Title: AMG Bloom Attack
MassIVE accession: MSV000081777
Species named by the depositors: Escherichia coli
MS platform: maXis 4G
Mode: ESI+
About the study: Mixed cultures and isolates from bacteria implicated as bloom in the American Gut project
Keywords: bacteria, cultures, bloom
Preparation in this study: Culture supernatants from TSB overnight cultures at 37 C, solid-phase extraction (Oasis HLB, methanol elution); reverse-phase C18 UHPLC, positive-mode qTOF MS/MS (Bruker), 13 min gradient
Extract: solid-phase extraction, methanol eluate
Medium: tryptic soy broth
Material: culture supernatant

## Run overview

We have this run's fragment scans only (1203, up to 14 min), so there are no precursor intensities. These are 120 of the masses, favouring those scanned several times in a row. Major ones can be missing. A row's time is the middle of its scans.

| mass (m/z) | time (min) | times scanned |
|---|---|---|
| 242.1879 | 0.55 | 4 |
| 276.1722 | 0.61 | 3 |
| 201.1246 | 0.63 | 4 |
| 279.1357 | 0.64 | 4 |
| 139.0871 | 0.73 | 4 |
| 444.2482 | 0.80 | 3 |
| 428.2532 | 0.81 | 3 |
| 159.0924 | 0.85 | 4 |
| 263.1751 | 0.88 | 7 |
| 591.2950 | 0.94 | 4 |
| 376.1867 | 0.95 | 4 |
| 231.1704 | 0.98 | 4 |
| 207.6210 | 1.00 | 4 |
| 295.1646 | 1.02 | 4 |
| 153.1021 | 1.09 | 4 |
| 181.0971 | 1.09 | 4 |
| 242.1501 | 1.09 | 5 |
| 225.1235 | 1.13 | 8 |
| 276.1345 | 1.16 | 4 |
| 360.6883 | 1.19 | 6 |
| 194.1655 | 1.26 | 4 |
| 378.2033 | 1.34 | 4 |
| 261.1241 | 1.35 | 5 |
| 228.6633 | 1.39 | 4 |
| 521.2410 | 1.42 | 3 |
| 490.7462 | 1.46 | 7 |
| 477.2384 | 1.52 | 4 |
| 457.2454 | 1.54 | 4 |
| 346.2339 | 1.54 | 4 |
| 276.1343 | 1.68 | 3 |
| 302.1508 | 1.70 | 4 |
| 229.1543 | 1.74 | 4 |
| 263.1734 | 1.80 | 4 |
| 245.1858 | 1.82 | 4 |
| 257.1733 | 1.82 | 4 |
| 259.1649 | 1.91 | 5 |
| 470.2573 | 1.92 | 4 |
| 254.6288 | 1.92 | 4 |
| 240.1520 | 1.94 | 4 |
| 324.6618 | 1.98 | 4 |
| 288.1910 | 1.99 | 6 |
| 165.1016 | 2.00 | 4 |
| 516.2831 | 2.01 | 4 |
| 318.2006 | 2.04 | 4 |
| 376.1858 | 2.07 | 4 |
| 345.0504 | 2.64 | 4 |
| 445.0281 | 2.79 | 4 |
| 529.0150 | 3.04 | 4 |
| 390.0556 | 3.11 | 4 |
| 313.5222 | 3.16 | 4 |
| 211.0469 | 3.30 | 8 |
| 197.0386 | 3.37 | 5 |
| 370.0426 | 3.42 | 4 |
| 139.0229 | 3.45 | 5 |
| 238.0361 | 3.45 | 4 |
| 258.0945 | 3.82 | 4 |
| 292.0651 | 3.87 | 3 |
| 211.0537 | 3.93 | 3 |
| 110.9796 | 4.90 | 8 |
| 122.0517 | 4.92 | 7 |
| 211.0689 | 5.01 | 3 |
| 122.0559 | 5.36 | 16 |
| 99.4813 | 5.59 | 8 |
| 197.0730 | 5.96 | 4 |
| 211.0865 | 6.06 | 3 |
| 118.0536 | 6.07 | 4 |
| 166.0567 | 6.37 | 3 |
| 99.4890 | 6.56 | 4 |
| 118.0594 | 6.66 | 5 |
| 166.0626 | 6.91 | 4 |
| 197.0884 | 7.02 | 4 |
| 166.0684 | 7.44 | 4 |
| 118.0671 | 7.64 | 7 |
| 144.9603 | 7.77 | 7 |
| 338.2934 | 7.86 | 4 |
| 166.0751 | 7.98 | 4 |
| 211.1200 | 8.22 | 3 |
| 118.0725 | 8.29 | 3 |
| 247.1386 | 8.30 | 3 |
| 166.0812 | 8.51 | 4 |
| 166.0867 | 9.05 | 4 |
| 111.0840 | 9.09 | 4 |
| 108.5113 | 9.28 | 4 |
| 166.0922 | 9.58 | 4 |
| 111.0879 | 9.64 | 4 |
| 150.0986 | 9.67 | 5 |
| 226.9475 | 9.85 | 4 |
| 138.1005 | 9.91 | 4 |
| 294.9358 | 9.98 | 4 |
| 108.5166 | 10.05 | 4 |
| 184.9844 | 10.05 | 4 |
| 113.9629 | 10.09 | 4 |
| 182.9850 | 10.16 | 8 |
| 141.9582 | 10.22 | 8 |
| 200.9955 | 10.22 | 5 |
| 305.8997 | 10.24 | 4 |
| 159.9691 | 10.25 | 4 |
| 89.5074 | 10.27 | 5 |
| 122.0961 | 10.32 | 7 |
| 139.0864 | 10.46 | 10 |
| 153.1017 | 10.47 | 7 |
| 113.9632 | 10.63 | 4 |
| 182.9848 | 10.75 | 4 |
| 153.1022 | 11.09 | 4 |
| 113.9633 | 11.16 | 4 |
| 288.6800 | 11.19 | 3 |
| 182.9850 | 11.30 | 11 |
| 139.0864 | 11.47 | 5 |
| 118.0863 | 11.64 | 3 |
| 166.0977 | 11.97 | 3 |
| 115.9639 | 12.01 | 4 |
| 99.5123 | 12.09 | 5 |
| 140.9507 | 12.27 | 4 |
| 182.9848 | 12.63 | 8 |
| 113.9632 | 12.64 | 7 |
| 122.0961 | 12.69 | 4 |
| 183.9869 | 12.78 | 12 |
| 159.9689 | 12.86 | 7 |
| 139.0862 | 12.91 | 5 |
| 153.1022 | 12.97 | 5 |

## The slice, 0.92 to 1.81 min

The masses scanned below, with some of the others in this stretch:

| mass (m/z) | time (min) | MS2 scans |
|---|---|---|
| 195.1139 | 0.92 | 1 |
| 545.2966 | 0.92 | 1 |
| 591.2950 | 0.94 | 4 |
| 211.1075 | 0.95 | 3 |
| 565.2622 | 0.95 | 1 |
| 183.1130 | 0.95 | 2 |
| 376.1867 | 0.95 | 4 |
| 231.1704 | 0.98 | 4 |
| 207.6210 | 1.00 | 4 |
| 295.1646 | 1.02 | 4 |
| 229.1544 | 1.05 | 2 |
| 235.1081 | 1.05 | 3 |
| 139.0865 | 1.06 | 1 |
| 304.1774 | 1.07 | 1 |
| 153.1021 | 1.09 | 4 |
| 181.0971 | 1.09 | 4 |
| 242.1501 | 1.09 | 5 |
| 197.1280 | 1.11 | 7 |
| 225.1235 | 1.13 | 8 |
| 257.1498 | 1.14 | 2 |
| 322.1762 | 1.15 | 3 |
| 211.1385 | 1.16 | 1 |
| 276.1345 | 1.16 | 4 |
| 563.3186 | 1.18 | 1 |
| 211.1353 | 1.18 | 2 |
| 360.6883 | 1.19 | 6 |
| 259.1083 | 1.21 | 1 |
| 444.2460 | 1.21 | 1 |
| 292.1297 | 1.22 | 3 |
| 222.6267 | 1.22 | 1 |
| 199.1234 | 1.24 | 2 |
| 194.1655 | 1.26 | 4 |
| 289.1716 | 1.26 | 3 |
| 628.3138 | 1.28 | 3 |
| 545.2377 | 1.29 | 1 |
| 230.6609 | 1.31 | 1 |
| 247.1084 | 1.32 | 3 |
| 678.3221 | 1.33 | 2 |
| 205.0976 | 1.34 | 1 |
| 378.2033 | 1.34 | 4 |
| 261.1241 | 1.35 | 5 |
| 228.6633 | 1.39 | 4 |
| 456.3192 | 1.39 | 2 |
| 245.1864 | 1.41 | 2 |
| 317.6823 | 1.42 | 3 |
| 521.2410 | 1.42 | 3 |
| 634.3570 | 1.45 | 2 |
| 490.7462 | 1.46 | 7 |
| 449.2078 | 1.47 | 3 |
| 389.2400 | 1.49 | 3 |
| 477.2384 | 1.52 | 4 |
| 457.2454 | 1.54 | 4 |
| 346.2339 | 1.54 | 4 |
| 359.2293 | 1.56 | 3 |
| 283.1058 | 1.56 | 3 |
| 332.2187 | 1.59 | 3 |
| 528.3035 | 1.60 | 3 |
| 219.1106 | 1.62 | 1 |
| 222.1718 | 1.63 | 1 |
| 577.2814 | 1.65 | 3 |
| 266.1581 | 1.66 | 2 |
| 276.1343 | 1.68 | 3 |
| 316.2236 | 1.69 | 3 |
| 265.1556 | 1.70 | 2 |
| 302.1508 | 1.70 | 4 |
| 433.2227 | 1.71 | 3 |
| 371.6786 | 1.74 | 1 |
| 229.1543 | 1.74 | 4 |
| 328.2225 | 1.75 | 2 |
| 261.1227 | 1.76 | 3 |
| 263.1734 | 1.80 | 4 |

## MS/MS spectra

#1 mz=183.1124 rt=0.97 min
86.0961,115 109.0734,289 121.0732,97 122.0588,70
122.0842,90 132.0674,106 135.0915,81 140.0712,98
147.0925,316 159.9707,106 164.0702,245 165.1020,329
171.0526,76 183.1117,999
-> Likely formula C9H14N2O2 ([M+H]+, ion C9H15N2O2+). Confidence 0.81.
Annotated peaks: m/z 183.1117 C9H15N2O2+ precursor | m/z 165.1020 C9H13N2O+ loss of H2O | m/z 147.0925 C9H11N2+ loss of 2 H2O | m/z 140.0712 C7H10NO2+ loss of C2H5N | m/z 135.0915 C8H11N2+ loss of CH4O2 | m/z 122.0588 C7H8NO+ loss of C2H7NO | m/z 86.0961 C5H12N+ loss of C4H3NO2

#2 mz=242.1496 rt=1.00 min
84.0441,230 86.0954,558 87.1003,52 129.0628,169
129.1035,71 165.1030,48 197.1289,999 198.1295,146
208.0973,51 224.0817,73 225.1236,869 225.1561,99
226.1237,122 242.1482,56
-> Tentatively CC(C)CC1NC(=O)C(CCC(N)=O)NC1=O or a related isomer (C11H19N3O3, [M+H]+). Confidence 0.60. Likely class: Carboxylic acids and derivatives.
Annotated peaks: m/z 242.1482 C11H20N3O3+ precursor | m/z 225.1236 C11H17N2O3+ loss of NH3 | m/z 197.1289 C10H17N2O2+ loss of CH3NO | m/z 165.1030 C9H13N2O+ loss of C2H7NO2 | m/z 129.1035 C6H13N2O+ | m/z 86.0954 C5H12N+ | m/z 84.0441 C4H6NO+

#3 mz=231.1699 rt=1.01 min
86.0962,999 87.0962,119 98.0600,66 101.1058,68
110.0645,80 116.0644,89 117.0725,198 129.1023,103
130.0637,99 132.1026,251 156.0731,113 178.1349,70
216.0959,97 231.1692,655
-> Likely formula C11H22N2O3 ([M+H]+, ion C11H23N2O3+). Confidence 0.82.
Annotated peaks: m/z 231.1692 C11H23N2O3+ precursor | m/z 132.1026 C6H14NO2+ loss of C5H9NO | m/z 129.1023 C6H13N2O+ | m/z 101.1058 C5H13N2+ | m/z 98.0600 C5H8NO+ | m/z 86.0962 C5H12N+

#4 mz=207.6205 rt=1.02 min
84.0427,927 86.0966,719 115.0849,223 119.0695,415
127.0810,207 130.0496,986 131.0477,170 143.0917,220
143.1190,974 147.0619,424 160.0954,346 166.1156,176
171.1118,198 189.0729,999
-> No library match. No confident formula.

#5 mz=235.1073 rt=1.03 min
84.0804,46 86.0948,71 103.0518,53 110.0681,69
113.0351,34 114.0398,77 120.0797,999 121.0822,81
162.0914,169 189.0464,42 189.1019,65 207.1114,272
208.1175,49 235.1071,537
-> Tentatively CYCLO(-PHE-SER), O=C1NC(Cc2ccccc2)C(=O)NC1CO or a related isomer (C12H14N2O3, [M+H]+). A better scan would help confirm this. Confidence 0.69.
Annotated peaks: m/z 235.1071 C12H15N2O3+ precursor | m/z 207.1114 C11H15N2O2+ loss of CO | m/z 189.1019 C11H13N2O+ loss of CH2O2 | m/z 162.0914 C10H12NO+ loss of C2H3NO2 | m/z 120.0797 C8H10N+ | m/z 84.0804 C5H10N+

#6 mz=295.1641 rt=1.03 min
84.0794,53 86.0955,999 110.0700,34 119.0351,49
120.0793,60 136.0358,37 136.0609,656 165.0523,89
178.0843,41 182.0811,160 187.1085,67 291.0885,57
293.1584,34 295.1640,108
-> Likely H-Leu-Tyr-OH, CC(C)CC(N)C(=O)NC(Cc1ccc(O)cc1)C(=O)O or a close isomer (C15H22N2O4, [M+H]+). Confidence 0.77.
Annotated peaks: m/z 187.1085 C8H15N2O3+ | m/z 182.0811 C9H12NO3+ | m/z 178.0843 C10H12NO2+ | m/z 136.0609 C4H10NO4+ | m/z 120.0793 C8H10N+ | m/z 119.0351 C4H7O4+ | m/z 86.0955 C5H12N+ | m/z 84.0794 C5H10N+
Ranked candidates for C15H22N2O4 [M+H]+: H-Leu-Tyr-OH, CC(C)CC(N)C(=O)NC(Cc1ccc(O)cc1)C(=O)O, p=25% | Ile-Tyr, CCC(C)C(N)C(=O)NC(Cc1ccc(O)cc1)C(=O)O, p=13% | none of these, p=62%

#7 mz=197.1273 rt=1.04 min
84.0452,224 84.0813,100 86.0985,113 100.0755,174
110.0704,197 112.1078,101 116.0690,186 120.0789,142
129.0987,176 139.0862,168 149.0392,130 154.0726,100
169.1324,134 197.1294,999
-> Ion formula probably C10H17N2O2+. A better scan would help confirm this.

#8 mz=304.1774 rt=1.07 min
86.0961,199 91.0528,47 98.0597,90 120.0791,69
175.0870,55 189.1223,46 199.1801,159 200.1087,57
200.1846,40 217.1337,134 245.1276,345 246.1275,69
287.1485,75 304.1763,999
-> Tentatively N=C(N)NCCCC1NC(=O)C(Cc2ccccc2)NC1=O or a related isomer (C15H21N5O2, [M+H]+). Confidence 0.50.
Annotated peaks: m/z 304.1763 C15H22N5O2+ precursor | m/z 287.1485 C15H19N4O2+ loss of NH3 | m/z 245.1276 C14H17N2O2+ loss of CH5N3 | m/z 217.1337 C13H17N2O+ loss of C2H5N3O | m/z 175.0870 C10H11N2O+ | m/z 120.0791 C8H10N+ | m/z 98.0597 C5H8NO+ | m/z 91.0528 C7H7+ | m/z 86.0961 C5H12N+
Ranked candidates for C15H21N5O2 [M+H]+: N=C(N)NCCCC1NC(=O)C(Cc2ccccc2)NC1=O, p=41% | none of these, p=59%

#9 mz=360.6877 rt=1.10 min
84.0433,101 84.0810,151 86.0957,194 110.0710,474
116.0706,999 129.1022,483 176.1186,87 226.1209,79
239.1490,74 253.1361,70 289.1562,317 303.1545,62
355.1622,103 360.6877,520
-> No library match. No confident formula. Small ions: 116.0706 C5H10NO2+, 86.0957 C5H12N+, 84.0810 C5H10N+.

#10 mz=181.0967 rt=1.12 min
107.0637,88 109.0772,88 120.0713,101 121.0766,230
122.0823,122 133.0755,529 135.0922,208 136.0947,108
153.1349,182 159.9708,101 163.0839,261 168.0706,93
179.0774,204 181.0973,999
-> Ion formula probably C9H13N2O2+.

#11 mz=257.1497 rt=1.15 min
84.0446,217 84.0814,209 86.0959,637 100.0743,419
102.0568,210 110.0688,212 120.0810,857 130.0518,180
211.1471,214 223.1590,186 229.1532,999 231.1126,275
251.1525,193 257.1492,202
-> Likely formula C12H20N2O4 ([M+H]+, ion C12H21N2O4+). Confidence 0.76.
Annotated peaks: m/z 257.1492 C12H21N2O4+ precursor | m/z 229.1532 C11H21N2O3+ loss of CO | m/z 120.0810 C8H10N+ | m/z 100.0743 C5H10NO+ | m/z 86.0959 C5H12N+ | m/z 84.0814 C5H10N+ | m/z 84.0446 C4H6NO+

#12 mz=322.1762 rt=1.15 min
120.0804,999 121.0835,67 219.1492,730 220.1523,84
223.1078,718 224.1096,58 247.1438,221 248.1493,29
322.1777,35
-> Likely Val-Phe-Gly, CC(C)C(N)C(=O)NC(Cc1ccccc1)C(=O)NCC(=O)O or a close isomer (C16H23N3O4, [M+H]+). Confidence 0.79.
Annotated peaks: m/z 322.1777 C16H24N3O4+ precursor | m/z 247.1438 C14H19N2O2+ loss of C2H5NO2 | m/z 223.1078 C11H15N2O3+ loss of C5H9NO | m/z 219.1492 C13H19N2O+ | m/z 120.0804 C8H10N+

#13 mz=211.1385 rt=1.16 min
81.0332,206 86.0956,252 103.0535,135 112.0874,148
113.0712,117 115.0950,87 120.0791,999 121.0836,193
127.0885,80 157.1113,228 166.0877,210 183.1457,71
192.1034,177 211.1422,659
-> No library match. No confident formula.

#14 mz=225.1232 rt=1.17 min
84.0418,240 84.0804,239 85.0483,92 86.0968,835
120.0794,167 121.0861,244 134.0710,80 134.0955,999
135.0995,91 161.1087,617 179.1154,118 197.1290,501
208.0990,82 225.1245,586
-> Elutes with scan 2, and the two masses fit one molecule, C11H19N3O3, as [M+H]+ there and [M+H-NH3]+ here. That would make the ion C11H17N2O3+.
Annotated peaks: m/z 225.1245 C11H17N2O3+ precursor | m/z 197.1290 C10H17N2O2+ loss of CO | m/z 134.0955 C9H12N+ loss of C2H5NO3 | m/z 121.0861 C5H13O3+ | m/z 120.0794 C8H10N+ | m/z 86.0968 C5H12N+ | m/z 84.0804 C5H10N+

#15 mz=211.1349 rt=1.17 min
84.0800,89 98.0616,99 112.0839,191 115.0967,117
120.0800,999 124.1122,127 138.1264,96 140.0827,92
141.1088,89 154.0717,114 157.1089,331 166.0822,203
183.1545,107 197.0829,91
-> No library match. No confident formula.

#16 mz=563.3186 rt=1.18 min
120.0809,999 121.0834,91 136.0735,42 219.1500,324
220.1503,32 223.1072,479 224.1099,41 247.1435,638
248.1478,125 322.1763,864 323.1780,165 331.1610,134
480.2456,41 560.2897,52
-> Likely formula C27H42N6O7 ([M+H]+, ion C27H43N6O7+). Confidence 0.84.
Annotated peaks: m/z 247.1435 C14H19N2O2+ | m/z 223.1072 C11H15N2O3+ | m/z 219.1500 C13H19N2O+ | m/z 120.0809 C8H10N+

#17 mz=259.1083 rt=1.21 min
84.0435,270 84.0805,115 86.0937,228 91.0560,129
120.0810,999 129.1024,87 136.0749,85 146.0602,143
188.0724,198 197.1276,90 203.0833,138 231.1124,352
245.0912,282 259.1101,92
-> Ion formula probably C14H15N2O3+. Confidence 0.64.
Annotated peaks: m/z 259.1101 C14H15N2O3+ precursor | m/z 245.0912 C13H13N2O3+ loss of CH2 | m/z 231.1124 C13H15N2O2+ loss of CO | m/z 146.0602 C9H8NO+ | m/z 136.0749 C8H10NO+ | m/z 120.0810 C8H10N+ | m/z 84.0805 C5H10N+ | m/z 84.0435 C4H6NO+

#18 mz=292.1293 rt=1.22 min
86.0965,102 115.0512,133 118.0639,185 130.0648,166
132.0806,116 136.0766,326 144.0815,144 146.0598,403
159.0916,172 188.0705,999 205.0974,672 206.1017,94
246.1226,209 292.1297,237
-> Likely NC(CO)C(=O)NC(Cc1c[nH]c2ccccc12)C(=O)O or a close isomer (C14H17N3O4, [M+H]+). Confidence 0.74.
Annotated peaks: m/z 292.1297 C14H18N3O4+ precursor | m/z 246.1226 C13H16N3O2+ loss of CH2O2 | m/z 205.0974 C11H13N2O2+ loss of C3H5NO2 | m/z 188.0705 C11H10NO2+ | m/z 159.0916 C10H11N2+ | m/z 146.0598 C9H8NO+ | m/z 144.0815 C10H10N+ | m/z 136.0766 C8H10NO+ | m/z 132.0806 C9H10N+ | m/z 130.0648 C9H8N+ | m/z 118.0639 C8H8N+ | m/z 115.0512 C4H7N2O2+ | m/z 86.0965 C5H12N+

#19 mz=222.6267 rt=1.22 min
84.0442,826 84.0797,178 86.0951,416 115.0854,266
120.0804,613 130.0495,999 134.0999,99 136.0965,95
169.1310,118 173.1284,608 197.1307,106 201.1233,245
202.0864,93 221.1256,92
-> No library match. No confident formula.

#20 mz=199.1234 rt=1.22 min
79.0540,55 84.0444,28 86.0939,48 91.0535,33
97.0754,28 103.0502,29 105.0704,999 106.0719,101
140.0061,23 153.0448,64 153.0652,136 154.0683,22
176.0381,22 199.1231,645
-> Likely formula C13H14N2 ([M+H]+, ion C13H15N2+). A better scan would help confirm this. Confidence 0.85.
Annotated peaks: m/z 199.1231 C13H15N2+ precursor | m/z 105.0704 C8H9+ loss of C5H6N2 | m/z 79.0540 C6H7+
Ranked candidates for C13H14N2 [M+H]+: N-(2-ethylphenyl)-1-(1H-pyrrol-2-yl)methanimine, CCc1ccccc1N=Cc1ccc[nH]1, p=11% | 1-[(3-methylphenyl)methyl]pyridin-4-imine, Cc1cccc(Cn2ccc(=N)cc2)c1, p=9% | 1-[(2-methylphenyl)methyl]pyridin-4-imine, Cc1ccccc1Cn1ccc(=N)cc1, p=9% | none of these, p=71%

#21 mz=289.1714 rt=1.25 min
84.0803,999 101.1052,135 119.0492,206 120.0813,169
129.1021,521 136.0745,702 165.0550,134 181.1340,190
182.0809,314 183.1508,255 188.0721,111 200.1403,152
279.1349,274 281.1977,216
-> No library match. No confident formula. Small ions: 84.0803 C5H10N+.

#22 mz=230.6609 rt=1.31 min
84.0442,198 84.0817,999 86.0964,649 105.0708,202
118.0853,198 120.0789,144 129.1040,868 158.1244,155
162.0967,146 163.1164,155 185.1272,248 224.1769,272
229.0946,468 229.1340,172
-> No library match. No confident formula.

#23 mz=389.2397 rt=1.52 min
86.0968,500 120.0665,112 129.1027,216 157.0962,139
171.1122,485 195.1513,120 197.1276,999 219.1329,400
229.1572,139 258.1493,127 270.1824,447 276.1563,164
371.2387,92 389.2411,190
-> Ion formula probably C17H33N4O6+. Confidence 0.57.
Annotated peaks: m/z 389.2411 C17H33N4O6+ precursor | m/z 270.1824 C13H24N3O3+ | m/z 258.1493 C16H20NO2+ | m/z 219.1329 C9H19N2O4+ | m/z 197.1276 C10H17N2O2+ | m/z 171.1122 C8H15N2O2+ | m/z 157.0962 C7H13N2O2+ | m/z 129.1027 C6H13N2O+ | m/z 120.0665 C4H10NO3+ | m/z 86.0968 C5H12N+
Ranked candidates for C17H32N4O6 [M+H]+: CC(C)CC(N)C(=O)NCC(=O)NC(C(=O)NC(C(=O)O)C(C)O)C(C)C (in silico), p=6% | CC(N)C(=O)NC(C(=O)NC(C(=O)NC(C(=O)O)C(C)O)C(C)C)C(C)C, p=4% | CCC(C)C(N)C(=O)NCC(=O)NC(C(=O)NC(C(=O)O)C(C)O)C(C)C (in silico), p=3% | none of these, p=87%

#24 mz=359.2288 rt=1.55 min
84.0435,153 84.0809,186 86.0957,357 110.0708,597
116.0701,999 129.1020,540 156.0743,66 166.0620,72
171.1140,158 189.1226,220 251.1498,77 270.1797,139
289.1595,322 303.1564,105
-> Ion formula probably C16H31N4O5+. This spectrum alone may not be enough to confirm it. Confidence 0.51.
Annotated peaks: m/z 270.1797 C13H24N3O3+ loss of C3H7NO2 | m/z 189.1226 C8H17N2O3+ | m/z 171.1140 C8H15N2O2+ | m/z 129.1020 C6H13N2O+ | m/z 116.0701 C5H10NO2+ | m/z 110.0708 C5H8N3+ | m/z 86.0957 C5H12N+ | m/z 84.0809 C5H10N+ | m/z 84.0435 C4H6NO+

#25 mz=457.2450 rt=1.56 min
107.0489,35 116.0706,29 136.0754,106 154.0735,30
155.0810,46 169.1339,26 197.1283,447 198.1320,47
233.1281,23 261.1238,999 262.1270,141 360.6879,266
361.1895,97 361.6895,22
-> Tentatively Mabetailiamide, CC(C)C1NC(=O)C2CCCN2C(=O)C(Cc2ccc(O)cc2)NC(=O)C2CCCN2C1=O or a related isomer (C24H32N4O5, [M+H]+). Confidence 0.58.
Annotated peaks: m/z 261.1238 C14H17N2O3+ | m/z 197.1283 C10H17N2O2+ | m/z 155.0810 C7H11N2O2+ | m/z 136.0754 C8H10NO+

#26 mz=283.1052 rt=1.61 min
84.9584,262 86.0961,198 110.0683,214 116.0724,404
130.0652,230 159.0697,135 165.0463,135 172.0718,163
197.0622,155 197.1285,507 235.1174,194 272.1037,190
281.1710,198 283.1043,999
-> Composition C14H16N2NaO3+; not identified further. Another ion of the same compound would help confirm this. Much of the strong signal is not assigned to this ion.

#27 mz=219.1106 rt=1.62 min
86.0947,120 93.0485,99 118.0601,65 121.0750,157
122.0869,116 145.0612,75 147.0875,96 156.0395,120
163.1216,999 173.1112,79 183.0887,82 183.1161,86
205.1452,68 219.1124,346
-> Likely formula C12H14N2O2 ([M+H]+, ion C12H15N2O2+). A better scan would help confirm this. Confidence 0.70.
Annotated peaks: m/z 219.1124 C12H15N2O2+ precursor | m/z 163.1216 C10H15N2+ loss of C2O2 | m/z 121.0750 C7H9N2+ loss of C5H6O2

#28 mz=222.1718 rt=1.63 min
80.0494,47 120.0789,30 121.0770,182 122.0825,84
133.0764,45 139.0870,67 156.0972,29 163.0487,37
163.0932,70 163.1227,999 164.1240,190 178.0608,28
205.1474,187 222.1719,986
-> Likely formula C11H19N5 ([M+H]+, ion C11H20N5+). A better scan would help confirm this. Confidence 0.89.
Annotated peaks: m/z 222.1719 C11H20N5+ precursor | m/z 163.1227 C10H15N2+ loss of CH5N3 | m/z 133.0764 C8H9N2+ loss of C3H11N3 | m/z 121.0770 C7H9N2+ | m/z 80.0494 C5H6N+

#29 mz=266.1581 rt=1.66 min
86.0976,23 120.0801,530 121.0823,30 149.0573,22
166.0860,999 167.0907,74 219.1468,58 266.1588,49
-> Ion formula probably C14H21N2O3+. What was isolated is the M+1 isotope of that ion. Confidence 0.74.

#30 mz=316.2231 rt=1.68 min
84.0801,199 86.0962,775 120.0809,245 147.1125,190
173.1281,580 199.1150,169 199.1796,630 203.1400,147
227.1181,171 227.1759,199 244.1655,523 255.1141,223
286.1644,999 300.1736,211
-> Likely formula C15H29N3O4 ([M+H]+, ion C15H30N3O4+). Confidence 0.97.
Annotated peaks: m/z 244.1655 C11H22N3O3+ loss of C4H8O | m/z 227.1759 C12H23N2O2+ loss of C3H7NO2 | m/z 203.1400 C9H19N2O3+ | m/z 199.1796 C11H23N2O+ | m/z 173.1281 C8H17N2O2+ | m/z 147.1125 C6H15N2O2+ | m/z 120.0809 C8H10N+ | m/z 86.0962 C5H12N+ | m/z 84.0801 C5H10N+

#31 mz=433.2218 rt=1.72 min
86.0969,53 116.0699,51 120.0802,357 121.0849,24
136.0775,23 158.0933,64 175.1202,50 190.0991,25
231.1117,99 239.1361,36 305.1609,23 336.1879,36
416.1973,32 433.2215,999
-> Ion formula probably C20H29N6O5+. A better scan would help confirm this. Confidence 0.71.
Annotated peaks: m/z 433.2215 C20H29N6O5+ precursor | m/z 336.1879 C17H26N3O4+ loss of C3H3N3O | m/z 305.1609 C15H21N4O3+ | m/z 231.1117 C13H15N2O2+ | m/z 120.0802 C8H10N+ | m/z 116.0699 C5H10NO2+ | m/z 86.0969 C5H12N+
Ranked candidates for C20H28N6O5 [M+H]+: PyroGlu-Phe-Arg, NC(N)=NCCCC(NC(=O)C(Cc1ccccc1)NC(=O)C1CCC(=O)N1)C(=O)O, p=24% | none of these, p=76%

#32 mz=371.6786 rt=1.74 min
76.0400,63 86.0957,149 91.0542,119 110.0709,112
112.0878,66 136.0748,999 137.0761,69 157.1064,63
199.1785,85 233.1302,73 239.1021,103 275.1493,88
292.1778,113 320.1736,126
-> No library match. No confident formula. Small ions: 91.0542 C7H7+, 86.0957 C5H12N+, 76.0400 C2H6NO2+.

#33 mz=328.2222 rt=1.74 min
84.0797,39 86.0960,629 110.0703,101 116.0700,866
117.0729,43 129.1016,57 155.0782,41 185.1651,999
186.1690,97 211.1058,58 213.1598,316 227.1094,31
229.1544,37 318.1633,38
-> Likely formula C16H29N3O4 ([M+H]+, ion C16H30N3O4+). Confidence 0.95.
Annotated peaks: m/z 213.1598 C11H21N2O2+ | m/z 211.1058 C10H15N2O3+ | m/z 185.1651 C10H21N2O+ | m/z 129.1016 C6H13N2O+ | m/z 116.0700 C5H10NO2+ | m/z 110.0703 C5H8N3+ | m/z 86.0960 C5H12N+
Ranked candidates for C16H29N3O4 [M+H]+: Ile-Val-Pro, CCC(C)C(N)C(=O)NC(C(=O)N1CCCC1C(=O)O)C(C)C, p=10% | Val-Ile-Pro, CCC(C)C(NC(=O)C(N)C(C)C)C(=O)N1CCCC1C(=O)O, p=8% | Leu-Val-Pro, CC(C)CC(N)C(=O)NC(C(=O)N1CCCC1C(=O)O)C(C)C, p=6% | Val-Leu-Pro, CC(C)CC(NC(=O)C(N)C(C)C)C(=O)N1CCCC1C(=O)O, p=4% | none of these, p=72%

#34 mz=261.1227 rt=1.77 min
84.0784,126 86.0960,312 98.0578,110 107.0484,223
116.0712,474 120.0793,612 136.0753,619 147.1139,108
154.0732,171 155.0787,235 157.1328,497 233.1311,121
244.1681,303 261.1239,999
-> Likely cyclo(tyrosyl-prolyl), O=C1NC(Cc2ccc(O)cc2)C(=O)N2CCCC12 or a close isomer (C14H16N2O3, [M+H]+). Confidence 0.84. Likely class: Carboxylic acids and derivatives.
Annotated peaks: m/z 261.1239 C14H17N2O3+ precursor | m/z 136.0753 C8H10NO+ | m/z 120.0793 C8H10N+ | m/z 116.0712 C5H10NO2+ | m/z 107.0484 C7H7O+ | m/z 86.0960 C5H12N+

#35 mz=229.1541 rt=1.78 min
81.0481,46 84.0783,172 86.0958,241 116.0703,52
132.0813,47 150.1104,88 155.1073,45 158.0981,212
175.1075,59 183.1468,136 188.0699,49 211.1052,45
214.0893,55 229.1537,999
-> Composition C11H21N2O3+; not identified further. A better scan would help confirm this.

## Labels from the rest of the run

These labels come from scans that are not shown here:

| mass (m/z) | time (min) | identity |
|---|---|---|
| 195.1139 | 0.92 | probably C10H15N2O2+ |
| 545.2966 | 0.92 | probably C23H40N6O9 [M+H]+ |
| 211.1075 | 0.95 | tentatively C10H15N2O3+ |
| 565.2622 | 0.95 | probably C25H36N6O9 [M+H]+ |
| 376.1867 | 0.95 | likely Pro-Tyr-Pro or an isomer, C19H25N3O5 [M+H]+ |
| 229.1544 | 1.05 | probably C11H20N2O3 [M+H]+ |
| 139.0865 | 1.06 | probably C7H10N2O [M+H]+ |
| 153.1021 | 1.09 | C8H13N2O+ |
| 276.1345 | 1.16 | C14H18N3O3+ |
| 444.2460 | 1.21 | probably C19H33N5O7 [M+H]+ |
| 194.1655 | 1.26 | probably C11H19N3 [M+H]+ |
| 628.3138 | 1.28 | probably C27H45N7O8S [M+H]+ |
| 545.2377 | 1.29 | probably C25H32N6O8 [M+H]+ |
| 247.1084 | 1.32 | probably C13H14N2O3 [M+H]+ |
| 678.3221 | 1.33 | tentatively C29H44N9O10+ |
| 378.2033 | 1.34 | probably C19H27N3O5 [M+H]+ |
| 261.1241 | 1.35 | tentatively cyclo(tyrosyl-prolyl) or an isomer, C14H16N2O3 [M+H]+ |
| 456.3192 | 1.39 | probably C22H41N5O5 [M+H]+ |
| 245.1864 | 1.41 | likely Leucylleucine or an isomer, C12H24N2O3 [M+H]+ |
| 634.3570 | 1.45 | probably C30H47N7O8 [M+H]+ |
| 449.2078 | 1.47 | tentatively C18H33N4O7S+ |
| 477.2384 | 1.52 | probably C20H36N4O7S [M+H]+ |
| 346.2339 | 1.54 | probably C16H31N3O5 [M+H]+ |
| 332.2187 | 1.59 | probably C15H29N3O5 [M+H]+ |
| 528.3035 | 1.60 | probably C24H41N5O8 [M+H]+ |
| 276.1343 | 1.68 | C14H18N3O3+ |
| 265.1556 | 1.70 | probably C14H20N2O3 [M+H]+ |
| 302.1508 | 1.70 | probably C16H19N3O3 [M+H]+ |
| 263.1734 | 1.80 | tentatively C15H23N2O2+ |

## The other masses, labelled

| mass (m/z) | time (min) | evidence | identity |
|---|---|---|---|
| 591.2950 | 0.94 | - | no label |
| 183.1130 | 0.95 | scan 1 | probably C9H14N2O2 [M+H]+ |
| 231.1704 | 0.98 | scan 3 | probably C11H22N2O3 [M+H]+ |
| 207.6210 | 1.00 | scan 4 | no label |
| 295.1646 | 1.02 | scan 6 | likely H-Leu-Tyr-OH or an isomer, C15H22N2O4 [M+H]+ |
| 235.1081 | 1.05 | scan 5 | tentatively CYCLO(-PHE-SER) or an isomer, C12H14N2O3 [M+H]+ |
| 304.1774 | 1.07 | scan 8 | tentatively N=C(N)NCCCC1NC(=O)C(Cc2ccccc2)NC1=O or an isomer, C15H21N5O2 [M+H]+ |
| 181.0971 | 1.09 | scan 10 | tentatively C9H13N2O2+ |
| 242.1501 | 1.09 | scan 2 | tentatively CC(C)CC1NC(=O)C(CCC(N)=O)NC1=O or an isomer, C11H19N3O3 [M+H]+ |
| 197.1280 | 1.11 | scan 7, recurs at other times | tentatively C10H17N2O2+ (perhaps background, or a peak's tail) |
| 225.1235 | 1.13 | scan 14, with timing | probably [M+H-NH3]+ of the molecule that gives 242.1501 (tentatively CC(C)CC1NC(=O)C(CCC(N)=O)NC1=O or an isomer) |
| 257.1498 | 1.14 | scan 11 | probably C12H20N2O4 [M+H]+ |
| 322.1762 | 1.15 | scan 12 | likely Val-Phe-Gly or an isomer, C16H23N3O4 [M+H]+ |
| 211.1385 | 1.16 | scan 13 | no label |
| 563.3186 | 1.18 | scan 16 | probably C27H42N6O7 [M+H]+ |
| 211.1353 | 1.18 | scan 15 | no label |
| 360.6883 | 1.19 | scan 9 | no label |
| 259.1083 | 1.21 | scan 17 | tentatively C14H15N2O3+ |
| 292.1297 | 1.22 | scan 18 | likely NC(CO)C(=O)NC(Cc1c[nH]c2ccccc12)C(=O)O or an isomer, C14H17N3O4 [M+H]+ |
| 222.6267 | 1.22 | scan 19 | no label |
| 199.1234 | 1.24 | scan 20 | probably C13H14N2 [M+H]+ |
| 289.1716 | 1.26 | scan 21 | no label |
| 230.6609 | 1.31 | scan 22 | no label |
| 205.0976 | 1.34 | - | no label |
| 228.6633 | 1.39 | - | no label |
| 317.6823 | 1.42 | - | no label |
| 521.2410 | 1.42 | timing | probably [2M+H]+ of the molecule that gives 261.1241 (tentatively cyclo(tyrosyl-prolyl) or an isomer) |
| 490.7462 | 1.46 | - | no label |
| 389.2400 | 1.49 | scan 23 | tentatively C17H33N4O6+ |
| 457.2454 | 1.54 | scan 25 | tentatively Mabetailiamide or an isomer, C24H32N4O5 [M+H]+ |
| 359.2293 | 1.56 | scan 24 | tentatively C16H31N4O5+ |
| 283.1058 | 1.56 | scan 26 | probably C14H16N2NaO3+ (the spectrum may be mixed) |
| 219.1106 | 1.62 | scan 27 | probably C12H14N2O2 [M+H]+ |
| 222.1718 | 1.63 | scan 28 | probably C11H19N5 [M+H]+ |
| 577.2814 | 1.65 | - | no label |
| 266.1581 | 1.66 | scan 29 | perhaps an isotope peak of C14H21N2O3+ |
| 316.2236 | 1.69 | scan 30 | probably C15H29N3O4 [M+H]+ |
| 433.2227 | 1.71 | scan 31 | tentatively C20H29N6O5+ |
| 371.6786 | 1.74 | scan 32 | no label |
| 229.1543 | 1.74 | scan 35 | probably C11H21N2O3+ |
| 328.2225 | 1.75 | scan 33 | probably C16H29N3O4 [M+H]+ |
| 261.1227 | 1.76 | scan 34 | likely cyclo(tyrosyl-prolyl) or an isomer, C14H16N2O3 [M+H]+ |

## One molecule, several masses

- At 1.09 min, 2 masses probably come from one molecule, tentatively CC(C)CC1NC(=O)C(CCC(N)=O)NC1=O or an isomer (C11H19N3O3): 242.1501 [M+H]+ and 225.1235 [M+H-NH3]+.
- At 1.35 min, 2 masses probably come from one molecule, tentatively cyclo(tyrosyl-prolyl) or an isomer (C14H16N2O3): 261.1241 [M+H]+ and 521.2410 [2M+H]+.